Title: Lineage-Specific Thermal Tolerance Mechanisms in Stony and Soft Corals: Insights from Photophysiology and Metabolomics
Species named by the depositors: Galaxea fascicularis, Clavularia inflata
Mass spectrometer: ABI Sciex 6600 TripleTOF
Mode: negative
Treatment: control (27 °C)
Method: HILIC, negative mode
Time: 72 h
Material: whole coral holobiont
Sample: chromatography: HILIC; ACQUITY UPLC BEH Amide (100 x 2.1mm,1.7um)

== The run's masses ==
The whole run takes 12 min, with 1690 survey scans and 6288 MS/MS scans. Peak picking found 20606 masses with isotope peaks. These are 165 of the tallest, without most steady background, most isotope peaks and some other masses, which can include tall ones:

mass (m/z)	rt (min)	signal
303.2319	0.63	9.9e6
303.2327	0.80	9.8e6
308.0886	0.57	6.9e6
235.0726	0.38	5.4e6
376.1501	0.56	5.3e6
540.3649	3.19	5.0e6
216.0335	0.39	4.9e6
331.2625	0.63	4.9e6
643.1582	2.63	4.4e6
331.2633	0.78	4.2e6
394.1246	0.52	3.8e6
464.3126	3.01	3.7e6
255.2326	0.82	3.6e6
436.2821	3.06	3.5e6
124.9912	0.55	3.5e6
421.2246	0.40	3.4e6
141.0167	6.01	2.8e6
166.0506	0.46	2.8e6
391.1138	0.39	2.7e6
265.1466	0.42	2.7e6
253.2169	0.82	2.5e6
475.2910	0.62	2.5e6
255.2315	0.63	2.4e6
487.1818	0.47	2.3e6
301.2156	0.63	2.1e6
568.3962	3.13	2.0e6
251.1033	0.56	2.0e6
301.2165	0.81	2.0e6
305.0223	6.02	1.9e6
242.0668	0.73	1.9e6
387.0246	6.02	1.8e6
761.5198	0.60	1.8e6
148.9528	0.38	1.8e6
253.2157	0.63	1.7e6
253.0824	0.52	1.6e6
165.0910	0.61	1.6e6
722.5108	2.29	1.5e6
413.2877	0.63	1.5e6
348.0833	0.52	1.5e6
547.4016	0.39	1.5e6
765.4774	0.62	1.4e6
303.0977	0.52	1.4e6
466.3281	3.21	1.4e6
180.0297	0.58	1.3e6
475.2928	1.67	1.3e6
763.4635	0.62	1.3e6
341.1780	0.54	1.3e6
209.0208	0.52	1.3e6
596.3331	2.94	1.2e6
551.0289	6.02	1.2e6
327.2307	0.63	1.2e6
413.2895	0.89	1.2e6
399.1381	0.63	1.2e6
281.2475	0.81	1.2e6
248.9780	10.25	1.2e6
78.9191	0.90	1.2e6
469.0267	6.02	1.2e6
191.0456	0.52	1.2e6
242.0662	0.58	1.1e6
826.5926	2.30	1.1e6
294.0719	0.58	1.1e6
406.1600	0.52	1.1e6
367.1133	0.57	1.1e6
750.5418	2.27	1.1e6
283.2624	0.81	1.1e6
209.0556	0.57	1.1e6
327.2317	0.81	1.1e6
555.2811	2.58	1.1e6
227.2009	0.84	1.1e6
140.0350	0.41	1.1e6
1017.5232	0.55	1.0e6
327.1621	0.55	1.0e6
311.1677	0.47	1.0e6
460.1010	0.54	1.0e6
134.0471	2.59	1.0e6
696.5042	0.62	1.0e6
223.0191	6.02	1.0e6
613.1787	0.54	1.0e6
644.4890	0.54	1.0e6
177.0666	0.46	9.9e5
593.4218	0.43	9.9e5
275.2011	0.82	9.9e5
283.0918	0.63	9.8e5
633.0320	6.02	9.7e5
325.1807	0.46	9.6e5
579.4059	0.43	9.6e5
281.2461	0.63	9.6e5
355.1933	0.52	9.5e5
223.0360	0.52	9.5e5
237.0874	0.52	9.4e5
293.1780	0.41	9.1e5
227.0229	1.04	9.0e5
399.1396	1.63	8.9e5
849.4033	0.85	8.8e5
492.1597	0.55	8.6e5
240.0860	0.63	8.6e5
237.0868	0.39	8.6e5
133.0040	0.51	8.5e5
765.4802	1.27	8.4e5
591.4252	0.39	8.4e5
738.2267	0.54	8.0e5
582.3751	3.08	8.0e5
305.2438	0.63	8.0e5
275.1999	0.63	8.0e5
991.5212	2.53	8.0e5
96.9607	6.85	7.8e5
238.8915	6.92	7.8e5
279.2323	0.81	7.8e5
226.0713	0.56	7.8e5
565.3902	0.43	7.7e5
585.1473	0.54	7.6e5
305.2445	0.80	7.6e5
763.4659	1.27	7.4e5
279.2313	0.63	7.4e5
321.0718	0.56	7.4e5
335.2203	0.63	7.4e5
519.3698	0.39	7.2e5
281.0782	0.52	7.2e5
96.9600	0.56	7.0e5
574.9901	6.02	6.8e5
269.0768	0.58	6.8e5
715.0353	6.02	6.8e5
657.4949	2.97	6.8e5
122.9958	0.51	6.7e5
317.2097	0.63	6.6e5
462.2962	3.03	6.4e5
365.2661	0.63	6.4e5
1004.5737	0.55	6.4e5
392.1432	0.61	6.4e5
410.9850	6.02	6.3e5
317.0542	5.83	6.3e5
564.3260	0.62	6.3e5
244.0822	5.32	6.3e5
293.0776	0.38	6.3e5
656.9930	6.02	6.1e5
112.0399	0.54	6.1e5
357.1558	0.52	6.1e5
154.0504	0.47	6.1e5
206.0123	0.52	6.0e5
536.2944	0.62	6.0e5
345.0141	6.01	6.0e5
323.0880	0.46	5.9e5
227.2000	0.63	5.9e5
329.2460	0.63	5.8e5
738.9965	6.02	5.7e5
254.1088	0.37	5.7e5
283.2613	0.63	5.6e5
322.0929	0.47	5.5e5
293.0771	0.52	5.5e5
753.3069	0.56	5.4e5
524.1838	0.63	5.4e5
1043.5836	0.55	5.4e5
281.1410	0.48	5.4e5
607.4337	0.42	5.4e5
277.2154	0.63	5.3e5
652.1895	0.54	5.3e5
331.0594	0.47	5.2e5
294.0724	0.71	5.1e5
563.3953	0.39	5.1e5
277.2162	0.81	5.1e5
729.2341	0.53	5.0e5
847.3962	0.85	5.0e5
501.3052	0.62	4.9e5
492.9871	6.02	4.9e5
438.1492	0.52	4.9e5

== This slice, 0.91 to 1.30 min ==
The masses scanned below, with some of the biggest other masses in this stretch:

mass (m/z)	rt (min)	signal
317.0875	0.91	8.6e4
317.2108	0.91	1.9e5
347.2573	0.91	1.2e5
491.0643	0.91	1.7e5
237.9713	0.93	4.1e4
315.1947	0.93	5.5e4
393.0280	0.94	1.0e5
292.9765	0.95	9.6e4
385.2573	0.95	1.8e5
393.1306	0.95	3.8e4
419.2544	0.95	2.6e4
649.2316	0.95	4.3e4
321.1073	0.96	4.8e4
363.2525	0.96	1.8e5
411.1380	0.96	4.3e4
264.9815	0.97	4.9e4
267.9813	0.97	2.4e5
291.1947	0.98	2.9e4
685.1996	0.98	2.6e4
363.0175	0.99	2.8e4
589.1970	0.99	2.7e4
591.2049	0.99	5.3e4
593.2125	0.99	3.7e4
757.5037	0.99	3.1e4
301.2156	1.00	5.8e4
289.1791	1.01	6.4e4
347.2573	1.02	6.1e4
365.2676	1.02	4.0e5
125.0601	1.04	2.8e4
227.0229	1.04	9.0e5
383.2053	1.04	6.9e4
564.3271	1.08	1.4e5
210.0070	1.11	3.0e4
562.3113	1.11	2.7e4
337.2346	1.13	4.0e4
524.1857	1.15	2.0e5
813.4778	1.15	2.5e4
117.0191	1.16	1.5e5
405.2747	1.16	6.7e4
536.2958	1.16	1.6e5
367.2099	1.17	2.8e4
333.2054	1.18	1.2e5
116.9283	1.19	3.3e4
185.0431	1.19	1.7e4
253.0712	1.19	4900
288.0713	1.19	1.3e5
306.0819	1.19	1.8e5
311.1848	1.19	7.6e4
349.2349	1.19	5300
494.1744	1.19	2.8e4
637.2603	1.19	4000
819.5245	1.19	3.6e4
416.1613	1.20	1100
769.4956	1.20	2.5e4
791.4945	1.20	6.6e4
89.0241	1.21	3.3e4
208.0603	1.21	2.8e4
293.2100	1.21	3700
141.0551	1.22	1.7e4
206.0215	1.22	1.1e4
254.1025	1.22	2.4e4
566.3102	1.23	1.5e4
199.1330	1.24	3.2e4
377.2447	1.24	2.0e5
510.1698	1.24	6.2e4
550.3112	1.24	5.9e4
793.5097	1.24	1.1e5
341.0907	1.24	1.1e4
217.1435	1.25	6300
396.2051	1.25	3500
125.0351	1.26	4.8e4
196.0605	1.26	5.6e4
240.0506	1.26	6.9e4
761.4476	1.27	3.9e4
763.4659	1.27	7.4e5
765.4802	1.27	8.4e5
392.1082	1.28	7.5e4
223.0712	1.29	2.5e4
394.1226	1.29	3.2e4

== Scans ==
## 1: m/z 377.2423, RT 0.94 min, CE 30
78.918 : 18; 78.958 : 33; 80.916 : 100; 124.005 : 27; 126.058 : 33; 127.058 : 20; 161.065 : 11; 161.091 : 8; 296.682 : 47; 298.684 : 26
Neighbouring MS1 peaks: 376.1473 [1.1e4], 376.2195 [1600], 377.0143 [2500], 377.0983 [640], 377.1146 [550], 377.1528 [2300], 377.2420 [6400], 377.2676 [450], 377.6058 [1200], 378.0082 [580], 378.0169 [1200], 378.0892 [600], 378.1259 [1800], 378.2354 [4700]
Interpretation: Best ion formula, uncertain: C19H38O5P-. A better scan would help confirm this. The spectrum may be mixed.

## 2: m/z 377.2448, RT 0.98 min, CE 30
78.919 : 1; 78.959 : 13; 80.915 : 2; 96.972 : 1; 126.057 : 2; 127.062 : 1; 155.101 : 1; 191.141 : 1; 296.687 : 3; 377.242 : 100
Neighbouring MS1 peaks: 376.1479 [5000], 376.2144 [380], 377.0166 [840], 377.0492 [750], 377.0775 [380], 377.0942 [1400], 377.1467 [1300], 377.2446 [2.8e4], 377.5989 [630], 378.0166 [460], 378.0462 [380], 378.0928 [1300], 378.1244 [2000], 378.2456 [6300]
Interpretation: Ion C19H38O5P-, likely [M-H]- of C19H39O5P; structure open. A better scan would help confirm this.
Possible structures for C19H39O5P [M-H]- (probability): CCCCCCCCCCCCCCCCOCC1COP(=O)(O)O1, p=11% | none of these, p=89%
Peaks: 78.959 = O3P- | 377.242 = C19H38O5P- (precursor)

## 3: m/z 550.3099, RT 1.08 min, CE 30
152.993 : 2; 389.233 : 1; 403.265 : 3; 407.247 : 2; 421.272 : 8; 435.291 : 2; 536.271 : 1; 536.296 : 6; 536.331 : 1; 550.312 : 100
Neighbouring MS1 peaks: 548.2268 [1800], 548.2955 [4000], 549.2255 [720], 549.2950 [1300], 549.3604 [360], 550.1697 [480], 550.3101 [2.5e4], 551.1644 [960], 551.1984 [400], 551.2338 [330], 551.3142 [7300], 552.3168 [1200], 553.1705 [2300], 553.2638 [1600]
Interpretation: Best ion formula, uncertain: C26H49NO9P-.
Peaks: 407.247 = C23H35O6- | 421.272 = C21H42O6P- | 536.296 = C25H47NO9P- | 550.312 = C26H49NO9P- (precursor)

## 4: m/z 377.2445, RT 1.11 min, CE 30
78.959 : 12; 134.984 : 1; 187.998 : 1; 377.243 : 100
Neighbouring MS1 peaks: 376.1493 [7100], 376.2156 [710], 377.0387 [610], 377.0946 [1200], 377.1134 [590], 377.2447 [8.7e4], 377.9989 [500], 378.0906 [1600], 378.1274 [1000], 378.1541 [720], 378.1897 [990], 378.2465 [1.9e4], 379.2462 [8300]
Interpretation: Ion C19H38O5P-, likely [M-H]- of C19H39O5P; structure open.
Possible structures for C19H39O5P [M-H]- (probability): CCCCCCCCCCCCCCCCOCC1COP(=O)(O)O1, p=12% | none of these, p=88%
Peaks: 78.959 = O3P- | 134.984 = C3H4O4P- | 377.243 = C19H38O5P- (precursor)

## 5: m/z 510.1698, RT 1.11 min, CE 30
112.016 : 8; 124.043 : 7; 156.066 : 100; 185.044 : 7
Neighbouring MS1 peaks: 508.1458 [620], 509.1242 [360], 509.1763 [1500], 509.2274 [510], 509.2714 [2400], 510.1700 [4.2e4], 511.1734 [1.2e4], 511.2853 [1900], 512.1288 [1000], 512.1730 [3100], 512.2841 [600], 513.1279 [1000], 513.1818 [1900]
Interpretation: Ranked ion formulas (unconfirmed): C27H29NO7P-, score 0.33; C26H28N3O6S-, score 0.10.

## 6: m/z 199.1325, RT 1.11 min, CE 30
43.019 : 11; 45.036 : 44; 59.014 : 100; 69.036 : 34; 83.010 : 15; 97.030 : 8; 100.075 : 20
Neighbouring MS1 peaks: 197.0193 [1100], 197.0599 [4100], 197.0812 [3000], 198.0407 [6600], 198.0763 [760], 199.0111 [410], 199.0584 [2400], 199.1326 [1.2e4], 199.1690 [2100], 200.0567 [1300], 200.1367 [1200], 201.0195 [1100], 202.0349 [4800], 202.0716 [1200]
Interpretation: Best ion formula, uncertain: C11H19O3-.
Peaks: 43.019 = C2H3O- | 45.036 = C2H5O- | 59.014 = C2H3O2- | 69.036 = C4H5O- | 97.030 = C5H5O2-

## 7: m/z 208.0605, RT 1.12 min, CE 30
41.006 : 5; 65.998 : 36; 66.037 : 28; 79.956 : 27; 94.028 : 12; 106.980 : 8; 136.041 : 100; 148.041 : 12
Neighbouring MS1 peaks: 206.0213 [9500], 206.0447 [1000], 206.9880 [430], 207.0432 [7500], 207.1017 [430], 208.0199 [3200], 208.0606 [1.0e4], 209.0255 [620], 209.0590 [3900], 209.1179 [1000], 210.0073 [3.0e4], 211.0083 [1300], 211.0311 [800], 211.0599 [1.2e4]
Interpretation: Best ion formula, uncertain: C10H10NO4-.
Peaks: 65.998 = C3NO- | 136.041 = C7H6NO2- | 148.041 = C8H6NO2-

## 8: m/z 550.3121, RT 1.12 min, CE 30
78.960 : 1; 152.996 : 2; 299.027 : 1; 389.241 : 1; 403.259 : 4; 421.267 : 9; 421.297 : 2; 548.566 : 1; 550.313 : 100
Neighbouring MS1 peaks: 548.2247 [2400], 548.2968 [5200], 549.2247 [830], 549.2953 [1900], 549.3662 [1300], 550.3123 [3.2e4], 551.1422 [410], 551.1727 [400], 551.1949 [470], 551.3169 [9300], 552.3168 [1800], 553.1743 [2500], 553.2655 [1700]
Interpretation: Best ion formula, uncertain: C26H49NO9P-.

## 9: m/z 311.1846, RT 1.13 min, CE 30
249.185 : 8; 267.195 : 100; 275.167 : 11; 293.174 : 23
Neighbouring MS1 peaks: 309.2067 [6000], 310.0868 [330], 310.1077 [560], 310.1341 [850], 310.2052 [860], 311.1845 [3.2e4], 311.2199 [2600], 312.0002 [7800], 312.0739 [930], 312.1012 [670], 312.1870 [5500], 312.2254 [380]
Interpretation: Ion C17H27O5-, likely [M-H]- of C17H28O5; structure open.
Possible structures for C17H28O5 [M-H]- (probability): 11-(2-hydroxy-3,4-dimethyl-5-oxofuran-2-yl)undecanoic acid, CC1=C(C)C(O)(CCCCCCCCCCC(=O)O)OC1=O, p=35% | none of these, p=65%
Peaks: 249.185 = C16H25O2- | 267.195 = C16H27O3- | 275.167 = C17H23O3- | 293.174 = C17H25O4-

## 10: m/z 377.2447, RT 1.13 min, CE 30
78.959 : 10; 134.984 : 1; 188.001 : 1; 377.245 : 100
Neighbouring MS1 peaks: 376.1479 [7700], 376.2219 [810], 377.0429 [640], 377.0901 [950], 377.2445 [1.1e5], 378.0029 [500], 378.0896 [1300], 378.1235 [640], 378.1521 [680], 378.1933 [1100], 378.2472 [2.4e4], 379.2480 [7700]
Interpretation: Ion C19H38O5P-, likely [M-H]- of C19H39O5P; structure open.
Possible structures for C19H39O5P [M-H]- (probability): CCCCCCCCCCCCCCCCOCC1COP(=O)(O)O1, p=12% | none of these, p=88%
Peaks: 78.959 = O3P- | 134.984 = C3H4O4P- | 377.245 = C19H38O5P- (precursor)

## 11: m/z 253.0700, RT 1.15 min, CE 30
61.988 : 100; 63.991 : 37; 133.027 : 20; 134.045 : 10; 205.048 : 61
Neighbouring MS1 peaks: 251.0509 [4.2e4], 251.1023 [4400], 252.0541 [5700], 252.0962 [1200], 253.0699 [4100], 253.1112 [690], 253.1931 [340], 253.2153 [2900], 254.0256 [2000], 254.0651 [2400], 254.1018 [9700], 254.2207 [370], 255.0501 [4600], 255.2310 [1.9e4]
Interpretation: Best ion formula, uncertain: C10H12F3O4-. This ion alone may not settle the call. Much of the strong signal is not assigned to this ion. The spectrum may be mixed.

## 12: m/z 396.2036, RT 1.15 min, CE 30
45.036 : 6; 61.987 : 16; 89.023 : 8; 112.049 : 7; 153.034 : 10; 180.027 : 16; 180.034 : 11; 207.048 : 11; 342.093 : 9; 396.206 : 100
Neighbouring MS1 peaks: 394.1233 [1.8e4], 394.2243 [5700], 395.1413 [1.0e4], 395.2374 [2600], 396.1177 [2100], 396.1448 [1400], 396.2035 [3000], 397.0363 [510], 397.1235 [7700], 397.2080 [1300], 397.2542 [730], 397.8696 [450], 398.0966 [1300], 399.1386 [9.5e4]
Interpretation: Fragments with one fitting formula: 89.023 C3H5O3-, 45.036 C2H5O-. Often a marker: 89.023 (lactate); isomers are possible. The spectrum may be mixed.

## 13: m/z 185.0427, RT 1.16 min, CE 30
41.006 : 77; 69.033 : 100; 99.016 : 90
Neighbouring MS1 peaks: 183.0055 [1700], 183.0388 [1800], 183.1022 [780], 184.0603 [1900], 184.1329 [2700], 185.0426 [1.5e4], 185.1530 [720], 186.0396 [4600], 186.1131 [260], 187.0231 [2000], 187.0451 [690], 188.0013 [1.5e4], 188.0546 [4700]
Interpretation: The ion is C8H9O5-. A better scan would help confirm this. Much of the strong signal is not assigned to this ion.

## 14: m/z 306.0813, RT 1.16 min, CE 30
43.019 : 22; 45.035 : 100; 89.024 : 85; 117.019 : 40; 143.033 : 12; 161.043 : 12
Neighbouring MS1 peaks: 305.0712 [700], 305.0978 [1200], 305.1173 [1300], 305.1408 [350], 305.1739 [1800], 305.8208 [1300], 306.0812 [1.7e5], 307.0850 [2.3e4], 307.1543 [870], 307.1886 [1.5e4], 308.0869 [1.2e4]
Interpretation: Best ion formula, uncertain: C11H16NO9-.
Peaks: 43.019 = C2H3O- | 45.035 = C2H5O- | 89.024 = C3H5O3- | 117.019 = C4H5O4- | 143.033 = C6H7O4-

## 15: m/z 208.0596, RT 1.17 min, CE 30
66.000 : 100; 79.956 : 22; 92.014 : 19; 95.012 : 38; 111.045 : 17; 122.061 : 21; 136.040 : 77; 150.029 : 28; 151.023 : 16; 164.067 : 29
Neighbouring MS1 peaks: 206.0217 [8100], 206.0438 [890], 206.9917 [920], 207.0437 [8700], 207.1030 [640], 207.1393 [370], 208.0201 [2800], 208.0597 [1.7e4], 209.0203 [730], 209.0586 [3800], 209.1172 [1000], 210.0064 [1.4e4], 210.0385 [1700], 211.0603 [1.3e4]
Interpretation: Best ion formula, uncertain: C10H10NO4-. A better scan would help confirm this.
Peaks: 66.000 = C3NO- | 95.012 = C5H3O2- | 111.045 = C6H7O2- | 122.061 = C7H8NO- | 136.040 = C7H6NO2-

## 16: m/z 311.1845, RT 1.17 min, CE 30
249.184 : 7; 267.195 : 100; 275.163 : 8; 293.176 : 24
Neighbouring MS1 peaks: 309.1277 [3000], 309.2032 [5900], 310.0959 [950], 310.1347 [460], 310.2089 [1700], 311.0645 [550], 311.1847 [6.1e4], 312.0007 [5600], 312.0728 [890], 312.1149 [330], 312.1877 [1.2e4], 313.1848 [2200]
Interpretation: Ion C17H27O5-, likely [M-H]- of C17H28O5; structure open.
Possible structures for C17H28O5 [M-H]- (probability): 11-(2-hydroxy-3,4-dimethyl-5-oxofuran-2-yl)undecanoic acid, CC1=C(C)C(O)(CCCCCCCCCCC(=O)O)OC1=O, p=35% | none of these, p=65%
Peaks: 249.184 = C16H25O2- | 267.195 = C16H27O3- | 275.163 = C17H23O3- | 293.176 = C17H25O4-

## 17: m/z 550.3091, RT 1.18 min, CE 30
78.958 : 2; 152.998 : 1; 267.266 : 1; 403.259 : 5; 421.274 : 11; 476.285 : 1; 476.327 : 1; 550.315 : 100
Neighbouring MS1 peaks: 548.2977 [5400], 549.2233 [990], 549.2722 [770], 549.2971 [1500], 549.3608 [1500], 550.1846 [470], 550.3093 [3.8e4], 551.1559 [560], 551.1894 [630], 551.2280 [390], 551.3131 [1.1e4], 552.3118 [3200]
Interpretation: Best ion formula, uncertain: C26H49NO9P-.
Peaks: 78.958 = O3P- | 403.259 = C21H40O5P- | 421.274 = C21H42O6P- | 550.315 = C26H49NO9P- (precursor)

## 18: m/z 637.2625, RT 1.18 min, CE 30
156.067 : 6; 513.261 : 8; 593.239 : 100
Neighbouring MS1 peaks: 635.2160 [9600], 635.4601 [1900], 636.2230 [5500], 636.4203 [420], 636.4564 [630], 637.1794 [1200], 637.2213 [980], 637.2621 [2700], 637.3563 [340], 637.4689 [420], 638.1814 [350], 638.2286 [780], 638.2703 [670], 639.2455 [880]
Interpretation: Ranked ion formulas (unconfirmed): C29H42N4O10P-, score 0.12. The spectrum may be mixed.

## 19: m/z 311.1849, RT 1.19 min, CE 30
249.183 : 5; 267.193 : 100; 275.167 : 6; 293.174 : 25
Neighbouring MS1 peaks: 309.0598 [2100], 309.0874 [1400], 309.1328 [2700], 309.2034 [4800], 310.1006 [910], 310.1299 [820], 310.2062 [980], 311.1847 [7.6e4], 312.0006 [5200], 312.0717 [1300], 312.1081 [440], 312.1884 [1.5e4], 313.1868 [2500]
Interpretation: Ion C17H27O5-, likely [M-H]- of C17H28O5; structure open.
Possible structures for C17H28O5 [M-H]- (probability): 11-(2-hydroxy-3,4-dimethyl-5-oxofuran-2-yl)undecanoic acid, CC1=C(C)C(O)(CCCCCCCCCCC(=O)O)OC1=O, p=35% | none of these, p=65%
Peaks: 249.183 = C16H25O2- | 267.193 = C16H27O3- | 275.167 = C17H23O3- | 293.174 = C17H25O4-

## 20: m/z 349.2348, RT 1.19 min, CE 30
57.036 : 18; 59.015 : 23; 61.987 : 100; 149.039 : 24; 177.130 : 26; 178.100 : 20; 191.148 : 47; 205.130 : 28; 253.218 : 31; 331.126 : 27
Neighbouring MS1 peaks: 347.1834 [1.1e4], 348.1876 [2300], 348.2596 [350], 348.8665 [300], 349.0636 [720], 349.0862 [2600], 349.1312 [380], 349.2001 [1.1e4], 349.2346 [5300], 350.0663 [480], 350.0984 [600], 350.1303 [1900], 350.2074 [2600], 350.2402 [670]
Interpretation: Best ion formula, uncertain: C19H34NaO4-. This ion alone may not settle the call. Much of the strong signal is not assigned to this ion. The spectrum may be mixed.

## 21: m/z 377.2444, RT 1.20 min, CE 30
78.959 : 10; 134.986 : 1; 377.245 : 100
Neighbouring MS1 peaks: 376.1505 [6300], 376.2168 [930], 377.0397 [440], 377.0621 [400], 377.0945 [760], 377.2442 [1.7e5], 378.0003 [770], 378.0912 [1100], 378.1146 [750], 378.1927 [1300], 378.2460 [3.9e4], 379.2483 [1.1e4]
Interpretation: Ion C19H38O5P-, likely [M-H]- of C19H39O5P; structure open.
Possible structures for C19H39O5P [M-H]- (probability): CCCCCCCCCCCCCCCCOCC1COP(=O)(O)O1, p=12% | none of these, p=88%
Peaks: 78.959 = O3P- | 134.986 = C3H4O4P- | 377.245 = C19H38O5P- (precursor)

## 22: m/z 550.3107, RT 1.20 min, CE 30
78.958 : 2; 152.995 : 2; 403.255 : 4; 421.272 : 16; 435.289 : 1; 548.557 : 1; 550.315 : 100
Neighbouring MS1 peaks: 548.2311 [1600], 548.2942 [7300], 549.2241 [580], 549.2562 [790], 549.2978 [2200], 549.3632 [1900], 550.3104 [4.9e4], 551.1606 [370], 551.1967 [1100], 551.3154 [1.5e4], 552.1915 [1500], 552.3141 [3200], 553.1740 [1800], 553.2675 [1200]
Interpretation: A weak lead: PS O-20:1, C26H50NO9P, [M-H]-.
Peaks: 78.958 = O3P- | 152.995 = C3H6O5P- | 421.272 = C21H42O6P- | 435.289 = C22H44O6P- | 550.315 = C26H49NO9P- (precursor)

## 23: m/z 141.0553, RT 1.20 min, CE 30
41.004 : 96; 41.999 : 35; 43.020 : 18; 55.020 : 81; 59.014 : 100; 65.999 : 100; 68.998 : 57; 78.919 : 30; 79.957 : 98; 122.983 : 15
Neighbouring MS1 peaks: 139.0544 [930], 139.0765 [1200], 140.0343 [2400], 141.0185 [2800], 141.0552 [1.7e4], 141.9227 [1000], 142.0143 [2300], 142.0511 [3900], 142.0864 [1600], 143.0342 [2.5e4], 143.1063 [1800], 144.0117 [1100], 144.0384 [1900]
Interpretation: Best ion formula, uncertain: C7H9O3-.
Peaks: 41.004 = C2HO- | 43.020 = C2H3O- | 55.020 = C3H3O- | 59.014 = C2H3O2- | 68.998 = C3HO2-

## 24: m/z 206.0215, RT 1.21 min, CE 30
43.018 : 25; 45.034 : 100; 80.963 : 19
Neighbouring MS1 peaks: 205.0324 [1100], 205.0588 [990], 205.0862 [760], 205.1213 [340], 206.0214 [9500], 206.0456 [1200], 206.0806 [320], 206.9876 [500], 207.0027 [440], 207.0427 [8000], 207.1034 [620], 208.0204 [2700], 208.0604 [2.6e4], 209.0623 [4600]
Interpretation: Best ion formula, uncertain: C7H9ClNO4-. This ion alone may not settle the call.
Peaks: 43.018 = C2H3O- | 45.034 = C2H5O-

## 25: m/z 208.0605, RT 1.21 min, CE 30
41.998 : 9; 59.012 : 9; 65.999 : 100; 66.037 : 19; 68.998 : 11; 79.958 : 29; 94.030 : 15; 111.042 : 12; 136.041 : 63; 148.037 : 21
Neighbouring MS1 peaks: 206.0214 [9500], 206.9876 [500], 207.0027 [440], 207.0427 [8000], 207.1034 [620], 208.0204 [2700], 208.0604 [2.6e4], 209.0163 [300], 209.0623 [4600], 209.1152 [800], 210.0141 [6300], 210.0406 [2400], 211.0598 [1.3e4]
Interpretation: Best ion formula, uncertain: C10H10NO4-.
Peaks: 41.998 = CNO- | 59.012 = C2H3O2- | 65.999 = C3NO- | 66.037 = C4H4N- | 68.998 = C3HO2- | 94.030 = C5H4NO- | 136.041 = C7H6NO2-

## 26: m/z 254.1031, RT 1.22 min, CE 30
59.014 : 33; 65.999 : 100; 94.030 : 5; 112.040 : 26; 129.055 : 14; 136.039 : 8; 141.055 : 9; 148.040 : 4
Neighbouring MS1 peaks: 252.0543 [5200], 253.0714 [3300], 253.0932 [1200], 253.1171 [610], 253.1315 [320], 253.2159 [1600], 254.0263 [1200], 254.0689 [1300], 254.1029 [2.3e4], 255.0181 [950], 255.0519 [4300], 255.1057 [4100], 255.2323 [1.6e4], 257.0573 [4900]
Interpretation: Ion C12H16NO5-, likely [M-H]- of C12H17NO5; structure open.
Peaks: 59.014 = C2H3O2- | 65.999 = C3NO- | 94.030 = C5H4NO- | 112.040 = C5H6NO2- | 129.055 = C6H9O3- | 136.039 = C7H6NO2- | 141.055 = C7H9O3- | 148.040 = C8H6NO2-

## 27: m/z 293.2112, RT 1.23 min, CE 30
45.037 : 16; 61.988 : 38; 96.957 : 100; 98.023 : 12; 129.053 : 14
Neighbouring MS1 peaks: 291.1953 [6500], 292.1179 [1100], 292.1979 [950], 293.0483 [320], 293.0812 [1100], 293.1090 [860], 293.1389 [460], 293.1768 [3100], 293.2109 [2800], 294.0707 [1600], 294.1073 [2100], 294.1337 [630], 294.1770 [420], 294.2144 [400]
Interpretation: Best ion formula, uncertain: C18H29O3-. A better scan would help confirm this. Much of the strong signal is not assigned to this ion. The spectrum may be mixed.

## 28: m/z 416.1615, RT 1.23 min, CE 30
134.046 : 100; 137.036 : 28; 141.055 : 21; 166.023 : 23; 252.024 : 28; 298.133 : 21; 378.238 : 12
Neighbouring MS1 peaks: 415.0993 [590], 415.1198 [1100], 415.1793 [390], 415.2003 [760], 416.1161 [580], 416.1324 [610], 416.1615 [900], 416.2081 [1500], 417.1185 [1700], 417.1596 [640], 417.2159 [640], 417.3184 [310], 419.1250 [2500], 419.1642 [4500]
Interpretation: Ranked ion formulas (unconfirmed): C21H23FN3O5-, score 0.15. The spectrum may be mixed.

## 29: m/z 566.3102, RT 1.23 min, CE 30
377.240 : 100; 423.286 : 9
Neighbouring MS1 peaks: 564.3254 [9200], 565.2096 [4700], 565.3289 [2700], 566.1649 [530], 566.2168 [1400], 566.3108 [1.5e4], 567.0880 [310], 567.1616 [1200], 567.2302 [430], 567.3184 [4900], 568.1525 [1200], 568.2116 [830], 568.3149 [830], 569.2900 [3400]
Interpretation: Best ion formula, uncertain: C26H49NO10P-.
Peaks: 423.286 = C21H44O6P-

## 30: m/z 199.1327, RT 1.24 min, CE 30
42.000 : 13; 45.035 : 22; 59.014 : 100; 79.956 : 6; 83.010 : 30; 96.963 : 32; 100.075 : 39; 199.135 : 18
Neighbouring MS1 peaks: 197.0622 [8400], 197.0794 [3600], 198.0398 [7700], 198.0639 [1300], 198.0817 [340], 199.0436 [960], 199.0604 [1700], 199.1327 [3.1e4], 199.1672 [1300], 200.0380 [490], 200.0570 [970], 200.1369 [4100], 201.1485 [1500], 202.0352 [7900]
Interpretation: Best ion formula, uncertain: C11H19O3-.
Peaks: 45.035 = C2H5O- | 59.014 = C2H3O2- | 199.135 = C11H19O3- (precursor)

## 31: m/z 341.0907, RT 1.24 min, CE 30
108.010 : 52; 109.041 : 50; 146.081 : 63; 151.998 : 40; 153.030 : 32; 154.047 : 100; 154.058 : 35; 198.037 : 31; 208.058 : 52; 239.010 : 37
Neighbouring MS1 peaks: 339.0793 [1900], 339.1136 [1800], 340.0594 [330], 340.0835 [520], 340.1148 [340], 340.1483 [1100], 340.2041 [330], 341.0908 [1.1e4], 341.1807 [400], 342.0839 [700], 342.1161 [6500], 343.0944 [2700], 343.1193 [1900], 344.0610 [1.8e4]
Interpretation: Fragments with one fitting formula: 146.081 C6H12NO3-.

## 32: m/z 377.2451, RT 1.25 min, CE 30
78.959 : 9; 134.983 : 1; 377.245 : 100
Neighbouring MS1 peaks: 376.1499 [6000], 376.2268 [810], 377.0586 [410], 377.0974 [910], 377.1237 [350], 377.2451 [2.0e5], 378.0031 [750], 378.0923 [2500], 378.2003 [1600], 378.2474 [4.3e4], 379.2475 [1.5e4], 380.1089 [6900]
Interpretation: Ion C19H38O5P-, likely [M-H]- of C19H39O5P; structure open.
Possible structures for C19H39O5P [M-H]- (probability): CCCCCCCCCCCCCCCCOCC1COP(=O)(O)O1, p=12% | none of these, p=88%
Peaks: 78.959 = O3P- | 377.245 = C19H38O5P- (precursor)

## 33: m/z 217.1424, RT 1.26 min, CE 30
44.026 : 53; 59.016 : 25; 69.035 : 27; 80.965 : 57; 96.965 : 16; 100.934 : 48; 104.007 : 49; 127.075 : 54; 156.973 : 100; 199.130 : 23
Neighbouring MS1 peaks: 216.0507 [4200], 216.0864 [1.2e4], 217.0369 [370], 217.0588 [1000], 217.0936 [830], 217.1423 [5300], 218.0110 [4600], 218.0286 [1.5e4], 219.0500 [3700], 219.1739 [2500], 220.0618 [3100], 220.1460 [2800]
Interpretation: Best ion formula, uncertain: C11H21O4-. A better scan would help confirm this. Much of the strong signal is not assigned to this ion.

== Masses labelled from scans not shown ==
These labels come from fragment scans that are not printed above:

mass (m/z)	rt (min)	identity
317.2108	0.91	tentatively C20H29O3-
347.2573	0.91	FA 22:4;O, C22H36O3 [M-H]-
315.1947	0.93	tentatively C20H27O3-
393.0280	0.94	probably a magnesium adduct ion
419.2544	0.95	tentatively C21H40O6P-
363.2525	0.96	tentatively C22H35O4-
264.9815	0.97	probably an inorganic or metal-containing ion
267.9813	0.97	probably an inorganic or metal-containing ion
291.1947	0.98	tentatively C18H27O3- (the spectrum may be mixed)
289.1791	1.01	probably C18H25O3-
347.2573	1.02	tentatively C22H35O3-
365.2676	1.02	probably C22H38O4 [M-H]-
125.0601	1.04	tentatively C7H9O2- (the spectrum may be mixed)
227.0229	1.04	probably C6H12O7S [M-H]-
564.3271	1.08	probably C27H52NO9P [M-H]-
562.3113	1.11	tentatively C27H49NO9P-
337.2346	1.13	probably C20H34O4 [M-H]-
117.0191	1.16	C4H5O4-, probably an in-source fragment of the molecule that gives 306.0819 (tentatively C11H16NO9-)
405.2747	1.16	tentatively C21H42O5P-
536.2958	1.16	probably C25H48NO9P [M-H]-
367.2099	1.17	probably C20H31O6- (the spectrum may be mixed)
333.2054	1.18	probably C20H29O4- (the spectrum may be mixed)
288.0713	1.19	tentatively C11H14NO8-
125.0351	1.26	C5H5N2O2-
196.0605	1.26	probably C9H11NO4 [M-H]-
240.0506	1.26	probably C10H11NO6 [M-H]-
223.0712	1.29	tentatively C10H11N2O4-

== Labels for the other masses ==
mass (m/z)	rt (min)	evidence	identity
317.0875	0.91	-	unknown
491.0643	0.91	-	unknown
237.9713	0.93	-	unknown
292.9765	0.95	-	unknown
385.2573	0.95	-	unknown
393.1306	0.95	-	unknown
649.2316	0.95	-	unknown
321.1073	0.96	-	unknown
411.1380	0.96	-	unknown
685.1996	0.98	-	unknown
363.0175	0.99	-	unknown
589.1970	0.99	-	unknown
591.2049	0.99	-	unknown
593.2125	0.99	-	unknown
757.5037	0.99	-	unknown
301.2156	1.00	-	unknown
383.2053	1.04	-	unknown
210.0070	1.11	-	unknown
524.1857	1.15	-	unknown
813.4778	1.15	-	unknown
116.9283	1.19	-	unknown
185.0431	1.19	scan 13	probably C8H9O5- (the spectrum may be mixed)
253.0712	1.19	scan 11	tentatively C10H12F3O4- (the spectrum may be mixed)
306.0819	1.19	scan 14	tentatively C11H16NO9-
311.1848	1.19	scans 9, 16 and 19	probably C17H28O5 [M-H]-
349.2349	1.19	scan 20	tentatively C19H34NaO4- (the spectrum may be mixed)
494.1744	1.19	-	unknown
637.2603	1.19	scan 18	unknown
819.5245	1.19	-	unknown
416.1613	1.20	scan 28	unknown
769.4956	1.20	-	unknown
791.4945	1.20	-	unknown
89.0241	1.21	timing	probably an in-source fragment of the molecule that gives 306.0819 (tentatively C11H16NO9-)
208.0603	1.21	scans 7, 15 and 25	tentatively C10H10NO4-
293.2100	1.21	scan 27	tentatively C18H29O3- (the spectrum may be mixed)
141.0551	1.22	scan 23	tentatively C7H9O3-
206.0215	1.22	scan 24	tentatively C7H9ClNO4-
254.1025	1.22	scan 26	probably C12H17NO5 [M-H]-
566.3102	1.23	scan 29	tentatively C26H49NO10P-
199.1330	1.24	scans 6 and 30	tentatively C11H19O3-
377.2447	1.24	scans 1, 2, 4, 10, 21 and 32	probably C19H39O5P [M-H]-
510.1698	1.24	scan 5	unknown
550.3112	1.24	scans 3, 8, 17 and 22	tentatively PS O-20:1, C26H50NO9P [M-H]-
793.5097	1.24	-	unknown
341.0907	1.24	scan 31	unknown
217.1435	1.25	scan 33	tentatively C11H21O4- (the spectrum may be mixed)
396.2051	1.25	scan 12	unknown
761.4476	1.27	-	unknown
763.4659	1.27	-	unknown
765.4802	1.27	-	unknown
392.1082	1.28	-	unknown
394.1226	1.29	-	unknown